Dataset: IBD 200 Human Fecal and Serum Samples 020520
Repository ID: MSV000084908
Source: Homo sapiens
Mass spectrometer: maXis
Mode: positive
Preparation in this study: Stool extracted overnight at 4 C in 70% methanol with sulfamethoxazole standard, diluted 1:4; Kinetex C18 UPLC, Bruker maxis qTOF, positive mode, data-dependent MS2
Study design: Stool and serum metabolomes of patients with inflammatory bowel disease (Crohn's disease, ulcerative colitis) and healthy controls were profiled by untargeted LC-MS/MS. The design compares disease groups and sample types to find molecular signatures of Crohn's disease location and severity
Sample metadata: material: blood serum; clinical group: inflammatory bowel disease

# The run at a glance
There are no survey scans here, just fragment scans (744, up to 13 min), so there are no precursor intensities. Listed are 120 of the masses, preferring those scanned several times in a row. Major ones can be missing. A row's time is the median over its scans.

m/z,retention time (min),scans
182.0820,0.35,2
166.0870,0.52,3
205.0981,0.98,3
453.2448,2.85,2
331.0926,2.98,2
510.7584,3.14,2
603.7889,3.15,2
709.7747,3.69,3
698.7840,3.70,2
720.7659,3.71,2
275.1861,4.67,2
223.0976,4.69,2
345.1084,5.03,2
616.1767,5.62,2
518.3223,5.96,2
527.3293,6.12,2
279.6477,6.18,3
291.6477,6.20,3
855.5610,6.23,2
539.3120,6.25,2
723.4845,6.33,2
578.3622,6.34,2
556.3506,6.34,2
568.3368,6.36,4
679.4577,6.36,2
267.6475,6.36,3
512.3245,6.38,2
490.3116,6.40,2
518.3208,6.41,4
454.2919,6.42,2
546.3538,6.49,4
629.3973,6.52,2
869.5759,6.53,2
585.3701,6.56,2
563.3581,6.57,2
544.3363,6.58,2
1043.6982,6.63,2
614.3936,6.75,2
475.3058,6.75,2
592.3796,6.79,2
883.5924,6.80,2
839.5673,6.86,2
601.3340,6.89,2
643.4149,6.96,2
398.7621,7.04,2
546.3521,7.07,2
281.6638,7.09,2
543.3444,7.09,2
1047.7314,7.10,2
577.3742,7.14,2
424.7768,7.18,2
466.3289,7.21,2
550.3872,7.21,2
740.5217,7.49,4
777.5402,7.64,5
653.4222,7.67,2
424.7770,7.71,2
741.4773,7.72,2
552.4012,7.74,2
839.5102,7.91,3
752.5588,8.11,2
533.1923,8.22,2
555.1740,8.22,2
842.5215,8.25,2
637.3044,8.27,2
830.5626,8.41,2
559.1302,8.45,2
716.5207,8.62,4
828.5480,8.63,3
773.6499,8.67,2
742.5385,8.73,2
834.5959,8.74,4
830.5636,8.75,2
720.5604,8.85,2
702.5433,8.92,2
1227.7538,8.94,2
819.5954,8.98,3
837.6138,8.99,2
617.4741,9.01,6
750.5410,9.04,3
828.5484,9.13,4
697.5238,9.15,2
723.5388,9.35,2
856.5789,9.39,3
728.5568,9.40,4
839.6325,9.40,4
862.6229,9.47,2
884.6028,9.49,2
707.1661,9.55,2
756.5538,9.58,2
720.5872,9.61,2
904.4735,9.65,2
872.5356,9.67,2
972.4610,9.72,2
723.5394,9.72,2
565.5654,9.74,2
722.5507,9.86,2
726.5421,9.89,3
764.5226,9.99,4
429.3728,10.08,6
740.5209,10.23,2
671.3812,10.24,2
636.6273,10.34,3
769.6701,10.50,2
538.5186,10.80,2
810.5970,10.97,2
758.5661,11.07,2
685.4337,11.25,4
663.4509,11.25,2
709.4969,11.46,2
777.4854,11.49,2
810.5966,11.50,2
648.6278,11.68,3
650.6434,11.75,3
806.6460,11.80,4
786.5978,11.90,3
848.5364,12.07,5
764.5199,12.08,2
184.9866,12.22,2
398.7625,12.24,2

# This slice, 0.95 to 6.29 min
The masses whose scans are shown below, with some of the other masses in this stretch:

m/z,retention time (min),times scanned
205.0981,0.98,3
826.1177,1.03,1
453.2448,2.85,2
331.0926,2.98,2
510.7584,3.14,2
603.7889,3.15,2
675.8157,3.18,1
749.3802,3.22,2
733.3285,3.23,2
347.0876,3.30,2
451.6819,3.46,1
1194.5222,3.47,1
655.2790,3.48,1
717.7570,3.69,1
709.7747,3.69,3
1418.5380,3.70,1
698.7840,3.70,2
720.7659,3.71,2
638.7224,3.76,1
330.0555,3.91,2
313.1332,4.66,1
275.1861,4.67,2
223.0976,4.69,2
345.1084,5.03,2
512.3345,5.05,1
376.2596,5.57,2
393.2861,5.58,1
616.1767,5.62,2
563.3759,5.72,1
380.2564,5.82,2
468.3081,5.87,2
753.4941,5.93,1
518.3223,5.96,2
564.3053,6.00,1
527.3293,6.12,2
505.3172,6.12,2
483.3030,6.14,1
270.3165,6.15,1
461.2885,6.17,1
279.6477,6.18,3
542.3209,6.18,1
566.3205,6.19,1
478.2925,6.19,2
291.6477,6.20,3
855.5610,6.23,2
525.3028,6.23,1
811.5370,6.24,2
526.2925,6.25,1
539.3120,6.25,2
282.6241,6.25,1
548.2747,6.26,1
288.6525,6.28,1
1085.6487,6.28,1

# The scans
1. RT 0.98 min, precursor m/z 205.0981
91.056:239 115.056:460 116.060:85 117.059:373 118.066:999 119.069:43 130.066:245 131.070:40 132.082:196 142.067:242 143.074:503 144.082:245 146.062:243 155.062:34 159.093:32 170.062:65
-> [M+H]+, C11H12N2O2, NC(Cc1c[nH]c2ccccc12)C(=O)O, Tryptophan [level 2].
Peak formulas, by exact mass: 170.062 C11H8NO+ (H2O + NH3 lost); 159.093 C10H11N2+ tryptophan immonium; 155.062 C10H7N2+; 146.062 C9H8NO+ (C2H5NO lost); 144.082 C10H10N+ (CH3NO2 lost); 142.067 C10H8N+ (CH5NO2 lost); 132.082 C9H10N+ (C2H3NO2 lost); 130.066 C9H8N+ indolylmethyl (quinolinium); 118.066 C8H8N+ (C3H5NO2 lost); 115.056 C9H7+ (C2H6N2O2 lost); 91.056 C7H7+ (C4H6N2O2 lost)

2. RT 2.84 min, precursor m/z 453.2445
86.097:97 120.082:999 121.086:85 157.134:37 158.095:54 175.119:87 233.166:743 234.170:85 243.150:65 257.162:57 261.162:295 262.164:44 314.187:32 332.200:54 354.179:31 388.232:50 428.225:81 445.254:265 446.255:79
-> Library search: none. No formula scored well. Fragments with one fitting formula: 120.082 C8H10N+, 86.097 C5H12N+. Often a marker: 120.082 (phenylalanine immonium); isomers are possible.

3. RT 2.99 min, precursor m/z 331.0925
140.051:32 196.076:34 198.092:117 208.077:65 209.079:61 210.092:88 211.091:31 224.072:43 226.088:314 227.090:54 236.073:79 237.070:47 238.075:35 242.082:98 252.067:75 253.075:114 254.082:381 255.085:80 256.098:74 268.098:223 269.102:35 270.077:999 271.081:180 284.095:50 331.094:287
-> [M+H]+ of C16H14N2O6, probably COC(=O)c1c(C)nc(C)c(C(=O)O)c1-c1ccccc1[N+](=O)[O-]. Estimated probability 0.72.
Structure candidates for C16H14N2O6 [M+H]+, most likely first: COC(=O)c1c(C)nc(C)c(C(=O)O)c1-c1ccccc1[N+](=O)[O-], p=0.72; not listed, p=0.28
Peak formulas, by exact mass: 331.094 C16H15N2O6+ precursor; 270.077 C15H12NO4+ (CH3NO2 lost); 256.098 C15H14NO3+ (CHNO3 lost); 254.082 C15H12NO3+ (CH3NO3 lost); 253.075 C12H13O6+ (C4H2N2 lost); 252.067 C15H10NO3+ (CH5NO3 lost); 242.082 C14H12NO3+ (C2H3NO3 lost); 237.070 C14H9N2O2+ (C2H6O4 lost); 236.073 C15H10NO2+ (CH5NO4 lost); 226.088 C14H12NO2+ (C2H3NO4 lost); 224.072 C14H10NO2+ (C2H5NO4 lost); 210.092 C14H12NO+ (C2H3NO5 lost); 208.077 C14H10NO+ (C2H5NO5 lost); 198.092 C13H12NO+ (C3H3NO5 lost)

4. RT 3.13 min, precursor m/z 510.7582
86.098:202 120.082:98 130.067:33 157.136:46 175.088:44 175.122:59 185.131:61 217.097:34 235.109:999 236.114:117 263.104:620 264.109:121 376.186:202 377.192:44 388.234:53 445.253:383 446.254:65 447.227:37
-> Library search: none. No formula scored well. Fragments with one fitting formula: 120.082 C8H10N+, 86.098 C5H12N+. Often a marker: 86.098 (leucine or isoleucine immonium); isomers are possible.

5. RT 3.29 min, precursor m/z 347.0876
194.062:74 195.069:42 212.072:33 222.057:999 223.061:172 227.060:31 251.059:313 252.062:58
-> [M+H]+ of C16H14N2O7; a weak lead is COC(=O)c1c(C)nc(CO)c(C(=O)O)c1-c1ccccc1[N+](=O)[O-] or something close to it. Estimated probability 0.52.
Structure candidates for C16H14N2O7 [M+H]+, most likely first: COC(=O)c1c(C)nc(CO)c(C(=O)O)c1-c1ccccc1[N+](=O)[O-], p=0.35; COC(=O)c1c(C)nc(CO)c(C(=O)O)c1-c1cccc([N+](=O)[O-])c1 (in silico), p=0.04; not listed, p=0.61
Peak formulas, by exact mass: 251.059 C12H11O6+ (C4H4N2O lost); 222.057 C14H8NO2+ (C2H7NO5 lost); 195.069 C10H11O4+ (C6H4N2O3 lost); 194.062 C13H8NO+ (C3H7NO6 lost)

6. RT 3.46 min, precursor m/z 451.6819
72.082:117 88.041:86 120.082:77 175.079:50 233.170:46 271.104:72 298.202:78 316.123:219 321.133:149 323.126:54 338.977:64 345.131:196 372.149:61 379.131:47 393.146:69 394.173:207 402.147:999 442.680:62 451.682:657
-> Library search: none. No formula scored well. Fragments with one fitting formula: 120.082 C8H10N+, 88.041 C3H6NO2+, 72.082 C4H10N+.

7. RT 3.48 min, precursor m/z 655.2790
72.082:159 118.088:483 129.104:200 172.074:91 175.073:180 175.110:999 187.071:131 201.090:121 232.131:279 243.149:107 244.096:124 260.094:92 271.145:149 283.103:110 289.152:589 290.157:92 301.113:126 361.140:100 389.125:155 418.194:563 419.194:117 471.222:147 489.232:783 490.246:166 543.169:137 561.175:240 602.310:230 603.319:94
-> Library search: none. No formula scored well. Fragments with one fitting formula: 118.088 C5H12NO2+, 72.082 C4H10N+.

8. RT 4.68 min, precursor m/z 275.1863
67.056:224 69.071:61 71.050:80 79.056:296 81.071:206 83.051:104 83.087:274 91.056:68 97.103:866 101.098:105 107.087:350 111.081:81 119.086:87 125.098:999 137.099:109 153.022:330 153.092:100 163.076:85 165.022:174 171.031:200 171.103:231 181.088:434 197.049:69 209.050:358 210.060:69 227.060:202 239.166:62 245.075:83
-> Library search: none. Candidate ion formulas, none certain: C14H27O5+, score 0.29. Fragments with one fitting formula: 107.087 C8H11+, 101.098 C6H13O+, 97.103 C7H13+, 91.056 C7H7+, 83.087 C6H11+, 83.051 C5H7O+, 81.071 C6H9+, 79.056 C6H7+, 69.071 C5H9+, 67.056 C5H7+.

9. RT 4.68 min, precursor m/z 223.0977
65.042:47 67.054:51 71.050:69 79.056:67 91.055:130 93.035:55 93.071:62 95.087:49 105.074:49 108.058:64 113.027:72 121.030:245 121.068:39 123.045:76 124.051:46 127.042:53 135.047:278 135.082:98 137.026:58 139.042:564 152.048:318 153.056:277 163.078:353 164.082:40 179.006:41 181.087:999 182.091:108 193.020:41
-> Ion formula C12H15O4+; adduct and structure open. Estimated probability 1.00.
Peak formulas, by exact mass: 181.087 C10H13O3+ (C2H2O lost); 163.078 C10H11O2+ (C2H4O2 lost); 153.056 C8H9O3+ (C4H6O lost); 139.042 C7H7O3+ (C5H8O lost); 135.082 C9H11O+ (C3H4O3 lost); 135.047 C8H7O2+ (C4H8O2 lost); 127.042 C6H7O3+ (C6H8O lost); 123.045 C7H7O2+ (C5H8O2 lost); 121.030 C7H5O2+ (C5H10O2 lost); 95.087 C7H11+ (C5H4O4 lost); 93.071 C7H9+ (C5H6O4 lost); 93.035 C6H5O+ (C6H10O3 lost); 91.055 C7H7+ (C5H8O4 lost); 79.056 C6H7+ (C6H8O4 lost); 71.050 C4H7O+ (C8H8O3 lost); 67.054 C5H7+ (C7H8O4 lost)

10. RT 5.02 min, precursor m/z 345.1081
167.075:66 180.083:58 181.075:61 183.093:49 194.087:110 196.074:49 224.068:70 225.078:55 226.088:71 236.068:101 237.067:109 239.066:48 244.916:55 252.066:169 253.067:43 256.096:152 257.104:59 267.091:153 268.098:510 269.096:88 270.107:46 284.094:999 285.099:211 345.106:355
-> [M+H]+ of C17H16N2O6, probably Dehydronifedipine, COC(=O)c1c(C)nc(C)c(C(=O)OC)c1-c1ccccc1[N+](=O)[O-]. Estimated probability 0.72. Likely class: Benzene and substituted derivatives.
Structure candidates for C17H16N2O6 [M+H]+, most likely first: Dehydronifedipine, COC(=O)c1c(C)nc(C)c(C(=O)OC)c1-c1ccccc1[N+](=O)[O-], p=0.72; COC(=O)c1c(C)nc(C)c(C(=O)OC)c1-c1cccc([N+](=O)[O-])c1, p=0.04; not listed, p=0.24
Peak formulas, by exact mass: 284.094 C16H14NO4+ (CH3NO2 lost); 269.096 C15H13N2O3+ (C2H4O3 lost); 268.098 C16H14NO3+ (CH3NO3 lost); 252.066 C15H10NO3+ (C2H7NO3 lost); 237.067 C14H9N2O2+ (C3H8O4 lost); 226.088 C14H12NO2+ (C3H5NO4 lost); 225.078 C11H13O5+ (C6H4N2O lost); 183.093 C12H11N2+ (C5H6O6 lost); 180.083 C13H10N+ (C4H7NO6 lost)

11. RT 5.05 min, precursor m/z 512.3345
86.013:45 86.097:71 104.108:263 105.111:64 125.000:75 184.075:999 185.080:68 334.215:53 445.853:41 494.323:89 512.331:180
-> Tentatively the lipid LPC 16:0;O (C24H50NO8P, [M+H]+). This scan alone may not settle the call. Estimated probability 0.92.
Peak formulas, by exact mass: 334.215 C16H33NO4P+ (C8H18O4 lost); 125.000 C2H6O4P+; 104.108 C5H14NO+; 86.097 C5H12N+

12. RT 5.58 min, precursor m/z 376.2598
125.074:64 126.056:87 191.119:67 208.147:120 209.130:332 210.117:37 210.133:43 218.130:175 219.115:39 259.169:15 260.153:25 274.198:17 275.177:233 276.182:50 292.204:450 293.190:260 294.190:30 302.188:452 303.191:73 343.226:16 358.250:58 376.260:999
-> [M+H]+ of C21H33N3O3, probably CC(C)(C)C(=O)Nc1cc(NC(=O)C(C)(C)C)cc(NC(=O)C(C)(C)C)c1. Estimated probability 0.71.
Structure candidates for C21H33N3O3 [M+H]+, most likely first: CC(C)(C)C(=O)Nc1cc(NC(=O)C(C)(C)C)cc(NC(=O)C(C)(C)C)c1, p=0.71; not listed, p=0.29
Peak formulas, by exact mass: 376.260 C21H34N3O3+ precursor; 358.250 C21H32N3O2+ (H2O lost); 302.188 C17H24N3O2+ (C4H10O lost); 293.190 C16H25N2O3+ (C5H9N lost); 292.204 C16H26N3O2+ (C5H8O lost); 275.177 C16H23N2O2+ (C5H11NO lost); 219.115 C12H15N2O2+ (C9H19NO lost); 218.130 C12H16N3O+ (C9H18O2 lost); 209.130 C11H17N2O2+ (C10H17NO lost); 208.147 C11H18N3O+ (C10H16O2 lost); 191.119 C11H15N2O+ (C10H19NO2 lost); 126.056 C6H8NO2+

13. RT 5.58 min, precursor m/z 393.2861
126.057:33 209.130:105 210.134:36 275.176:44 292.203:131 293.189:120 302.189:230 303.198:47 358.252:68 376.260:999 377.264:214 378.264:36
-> Appears at about the same time as scan 12, and together they fit one molecule, C21H33N3O3, as [M+H]+ there and [M+NH4]+ here. Tentatively CC(C)(C)C(=O)Nc1cc(NC(=O)C(C)(C)C)cc(NC(=O)C(C)(C)C)c1 (C21H33N3O3, [M+NH4]+). Estimated probability 0.66.
Structure candidates for C21H33N3O3 [M+NH4]+, most likely first: CC(C)(C)C(=O)Nc1cc(NC(=O)C(C)(C)C)cc(NC(=O)C(C)(C)C)c1, p=0.66; N-[3,5-bis(2-methylbutanoylamino)phenyl]-2-methylbutanamide, CCC(C)C(=O)Nc1cc(NC(=O)C(C)CC)cc(NC(=O)C(C)CC)c1, p=0.05; not listed, p=0.29
Peak formulas, by exact mass: 376.260 C21H34N3O3+ (NH3 lost); 358.252 C21H32N3O2+ (H2O + NH3 lost); 303.198 C19H27O3+ (C2H10N4 lost); 293.189 C16H25N2O3+ (C5H12N2 lost); 292.203 C16H26N3O2+ (C5H11NO lost); 275.176 C16H23N2O2+ (C5H14N2O lost); 209.130 C11H17N2O2+ (C10H20N2O lost)

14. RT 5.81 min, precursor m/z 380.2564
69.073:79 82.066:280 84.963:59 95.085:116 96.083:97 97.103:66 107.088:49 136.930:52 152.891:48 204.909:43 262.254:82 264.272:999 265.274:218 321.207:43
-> Probably SPBP 18:1;O2, C18H38NO5P, as [M+H]+. Much of the strong signal is not assigned to this ion.

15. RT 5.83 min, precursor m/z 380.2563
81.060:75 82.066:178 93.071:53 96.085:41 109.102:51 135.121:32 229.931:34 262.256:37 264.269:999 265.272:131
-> Lipid SPBP 18:1;O2 (C18H38NO5P, [M+H]+), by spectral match. Only the carbons, unsaturation and extra oxygens of the chain are known.
Peak formulas, by exact mass: 109.102 C8H13+; 93.071 C7H9+; 82.066 C5H8N+

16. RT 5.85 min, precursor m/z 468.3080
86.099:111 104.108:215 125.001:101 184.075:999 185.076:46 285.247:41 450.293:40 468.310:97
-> Fragments are those of a lysophosphatidylcholine. Mass fits LPC 14:0, C22H46NO7P, as [M+H]+.
Peak formulas, by exact mass: 468.310 C22H47NO7P+ precursor; 125.001 C2H6O4P+; 104.108 C5H14NO+; 86.099 C5H12N+

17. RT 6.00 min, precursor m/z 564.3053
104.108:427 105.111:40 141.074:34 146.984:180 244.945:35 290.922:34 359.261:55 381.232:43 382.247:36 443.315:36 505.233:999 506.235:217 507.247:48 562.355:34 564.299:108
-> Probably LPC 20:5, C28H48NO7P, as [M+Na]+. Estimated probability 0.72.
Peak formulas, by exact mass: 505.233 C25H39NaO7P+ (C3H9N lost); 146.984 C2H5NaO4P+; 104.108 C5H14NO+

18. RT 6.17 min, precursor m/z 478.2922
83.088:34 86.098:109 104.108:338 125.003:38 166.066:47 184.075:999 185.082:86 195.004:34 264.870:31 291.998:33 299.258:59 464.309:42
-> LPC 15:2, C23H44NO7P, [M+H]+; lysophosphatidylcholine by its class-specific fragments. Double-bond position and branching are not determined.
Peak formulas, by exact mass: 299.258 C18H35O3+ (C5H10NO4P lost); 185.082 C9H13O4+; 104.108 C5H14NO+; 86.098 C5H12N+

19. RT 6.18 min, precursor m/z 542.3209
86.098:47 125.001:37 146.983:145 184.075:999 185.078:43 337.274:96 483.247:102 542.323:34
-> Ion formula probably C26H50NNaO7P+. Estimated probability 0.87.
Peak formulas, by exact mass: 542.323 C26H50NNaO7P+ precursor; 146.983 C2H5NaO4P+; 86.098 C5H12N+

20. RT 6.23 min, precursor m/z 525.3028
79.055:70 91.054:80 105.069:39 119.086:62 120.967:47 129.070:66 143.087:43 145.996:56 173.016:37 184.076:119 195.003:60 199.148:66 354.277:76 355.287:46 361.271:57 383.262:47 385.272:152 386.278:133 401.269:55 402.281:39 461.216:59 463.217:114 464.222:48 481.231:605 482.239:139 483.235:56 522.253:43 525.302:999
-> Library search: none. No formula scored well. Fragments with one fitting formula: 143.087 C11H11+, 79.055 C6H7+.

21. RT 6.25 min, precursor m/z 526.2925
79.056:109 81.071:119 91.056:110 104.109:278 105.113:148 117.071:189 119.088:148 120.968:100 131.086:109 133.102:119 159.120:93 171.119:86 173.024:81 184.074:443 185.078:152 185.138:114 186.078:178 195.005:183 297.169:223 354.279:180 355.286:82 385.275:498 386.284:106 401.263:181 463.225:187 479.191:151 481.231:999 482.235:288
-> Ion formula probably C27H45NO7P+. This scan alone may not settle the call.

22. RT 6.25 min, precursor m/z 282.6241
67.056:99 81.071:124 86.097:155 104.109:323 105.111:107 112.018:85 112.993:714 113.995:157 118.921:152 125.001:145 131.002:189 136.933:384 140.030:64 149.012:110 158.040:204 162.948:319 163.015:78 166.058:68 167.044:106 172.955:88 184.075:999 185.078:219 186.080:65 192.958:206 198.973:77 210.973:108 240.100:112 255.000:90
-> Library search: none. No formula scored well. Fragments with one fitting formula: 81.071 C6H9+.

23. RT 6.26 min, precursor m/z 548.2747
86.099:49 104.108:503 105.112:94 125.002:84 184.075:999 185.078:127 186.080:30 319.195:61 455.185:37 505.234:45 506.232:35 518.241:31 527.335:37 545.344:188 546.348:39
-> Ion formula probably C27H44NNaO7P+. This ion alone may not settle the call. Estimated probability 0.80.
Peak formulas, by exact mass: 505.234 C25H39NaO7P+ (C2H5N lost); 319.195 C19H27O4+; 104.108 C5H14NO+

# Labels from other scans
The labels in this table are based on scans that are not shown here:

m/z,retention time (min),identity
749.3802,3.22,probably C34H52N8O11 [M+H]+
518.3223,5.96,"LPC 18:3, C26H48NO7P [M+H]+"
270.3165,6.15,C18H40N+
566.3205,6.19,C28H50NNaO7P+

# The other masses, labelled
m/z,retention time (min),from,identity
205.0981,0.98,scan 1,"putatively Tryptophan, C11H12N2O2 [M+H]+"
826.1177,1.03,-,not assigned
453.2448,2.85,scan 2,not assigned
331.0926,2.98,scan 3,"likely COC(=O)c1c(C)nc(C)c(C(=O)O)c1-c1ccccc1[N+](=O)[O-], C16H14N2O6 [M+H]+"
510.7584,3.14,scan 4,not assigned
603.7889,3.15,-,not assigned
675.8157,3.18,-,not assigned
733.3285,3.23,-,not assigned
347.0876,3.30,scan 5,"tentatively COC(=O)c1c(C)nc(CO)c(C(=O)O)c1-c1ccccc1[N+](=O)[O-] or an isomer, C16H14N2O7 [M+H]+"
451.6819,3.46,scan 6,not assigned
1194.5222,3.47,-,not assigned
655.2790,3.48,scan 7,not assigned
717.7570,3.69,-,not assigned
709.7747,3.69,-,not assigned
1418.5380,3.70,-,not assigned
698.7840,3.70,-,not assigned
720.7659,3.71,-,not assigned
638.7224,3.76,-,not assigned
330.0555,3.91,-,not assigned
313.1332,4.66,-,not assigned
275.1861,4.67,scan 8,not assigned
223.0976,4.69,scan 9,C12H15O4+
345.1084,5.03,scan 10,"likely Dehydronifedipine, C17H16N2O6 [M+H]+"
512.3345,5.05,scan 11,"tentatively LPC 16:0;O, C24H50NO8P [M+H]+"
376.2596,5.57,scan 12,"likely CC(C)(C)C(=O)Nc1cc(NC(=O)C(C)(C)C)cc(NC(=O)C(C)(C)C)c1, C21H33N3O3 [M+H]+, usually a lab contaminant"
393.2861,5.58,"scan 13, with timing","probably [M+NH4]+ of the molecule that gives 376.2596 (C21H33N3O3), usually a lab contaminant"
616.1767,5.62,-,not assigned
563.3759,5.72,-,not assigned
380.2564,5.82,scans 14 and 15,"likely SPBP 18:1;O2, C18H38NO5P [M+H]+ (the spectrum may be mixed)"
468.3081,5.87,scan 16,"LPC 14:0, C22H46NO7P [M+H]+"
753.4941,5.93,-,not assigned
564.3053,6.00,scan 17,"likely LPC 20:5, C28H48NO7P [M+Na]+"
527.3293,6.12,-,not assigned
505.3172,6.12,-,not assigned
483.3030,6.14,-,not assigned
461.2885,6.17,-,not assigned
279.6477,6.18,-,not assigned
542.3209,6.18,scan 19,tentatively C26H50NNaO7P+
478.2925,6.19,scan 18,"LPC 15:2, C23H44NO7P [M+H]+"
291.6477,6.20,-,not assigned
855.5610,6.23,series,"likely a PEG-type polymer or detergent, in a series 44.026 Da apart in neutral mass"
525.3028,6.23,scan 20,not assigned
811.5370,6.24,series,"likely a PEG-type polymer or detergent, in a series 44.026 Da apart in neutral mass"
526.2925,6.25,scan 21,tentatively C27H45NO7P+
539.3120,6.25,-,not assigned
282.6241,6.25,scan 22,not assigned
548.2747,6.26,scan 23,tentatively C27H44NNaO7P+
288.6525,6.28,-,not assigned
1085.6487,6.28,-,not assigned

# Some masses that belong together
- At 5.57 min, 2 masses probably come from one molecule, likely CC(C)(C)C(=O)Nc1cc(NC(=O)C(C)(C)C)cc(NC(=O)C(C)(C)C)c1 (C21H33N3O3), usually a lab contaminant: 376.2596 [M+H]+ and 393.2861 [M+NH4]+.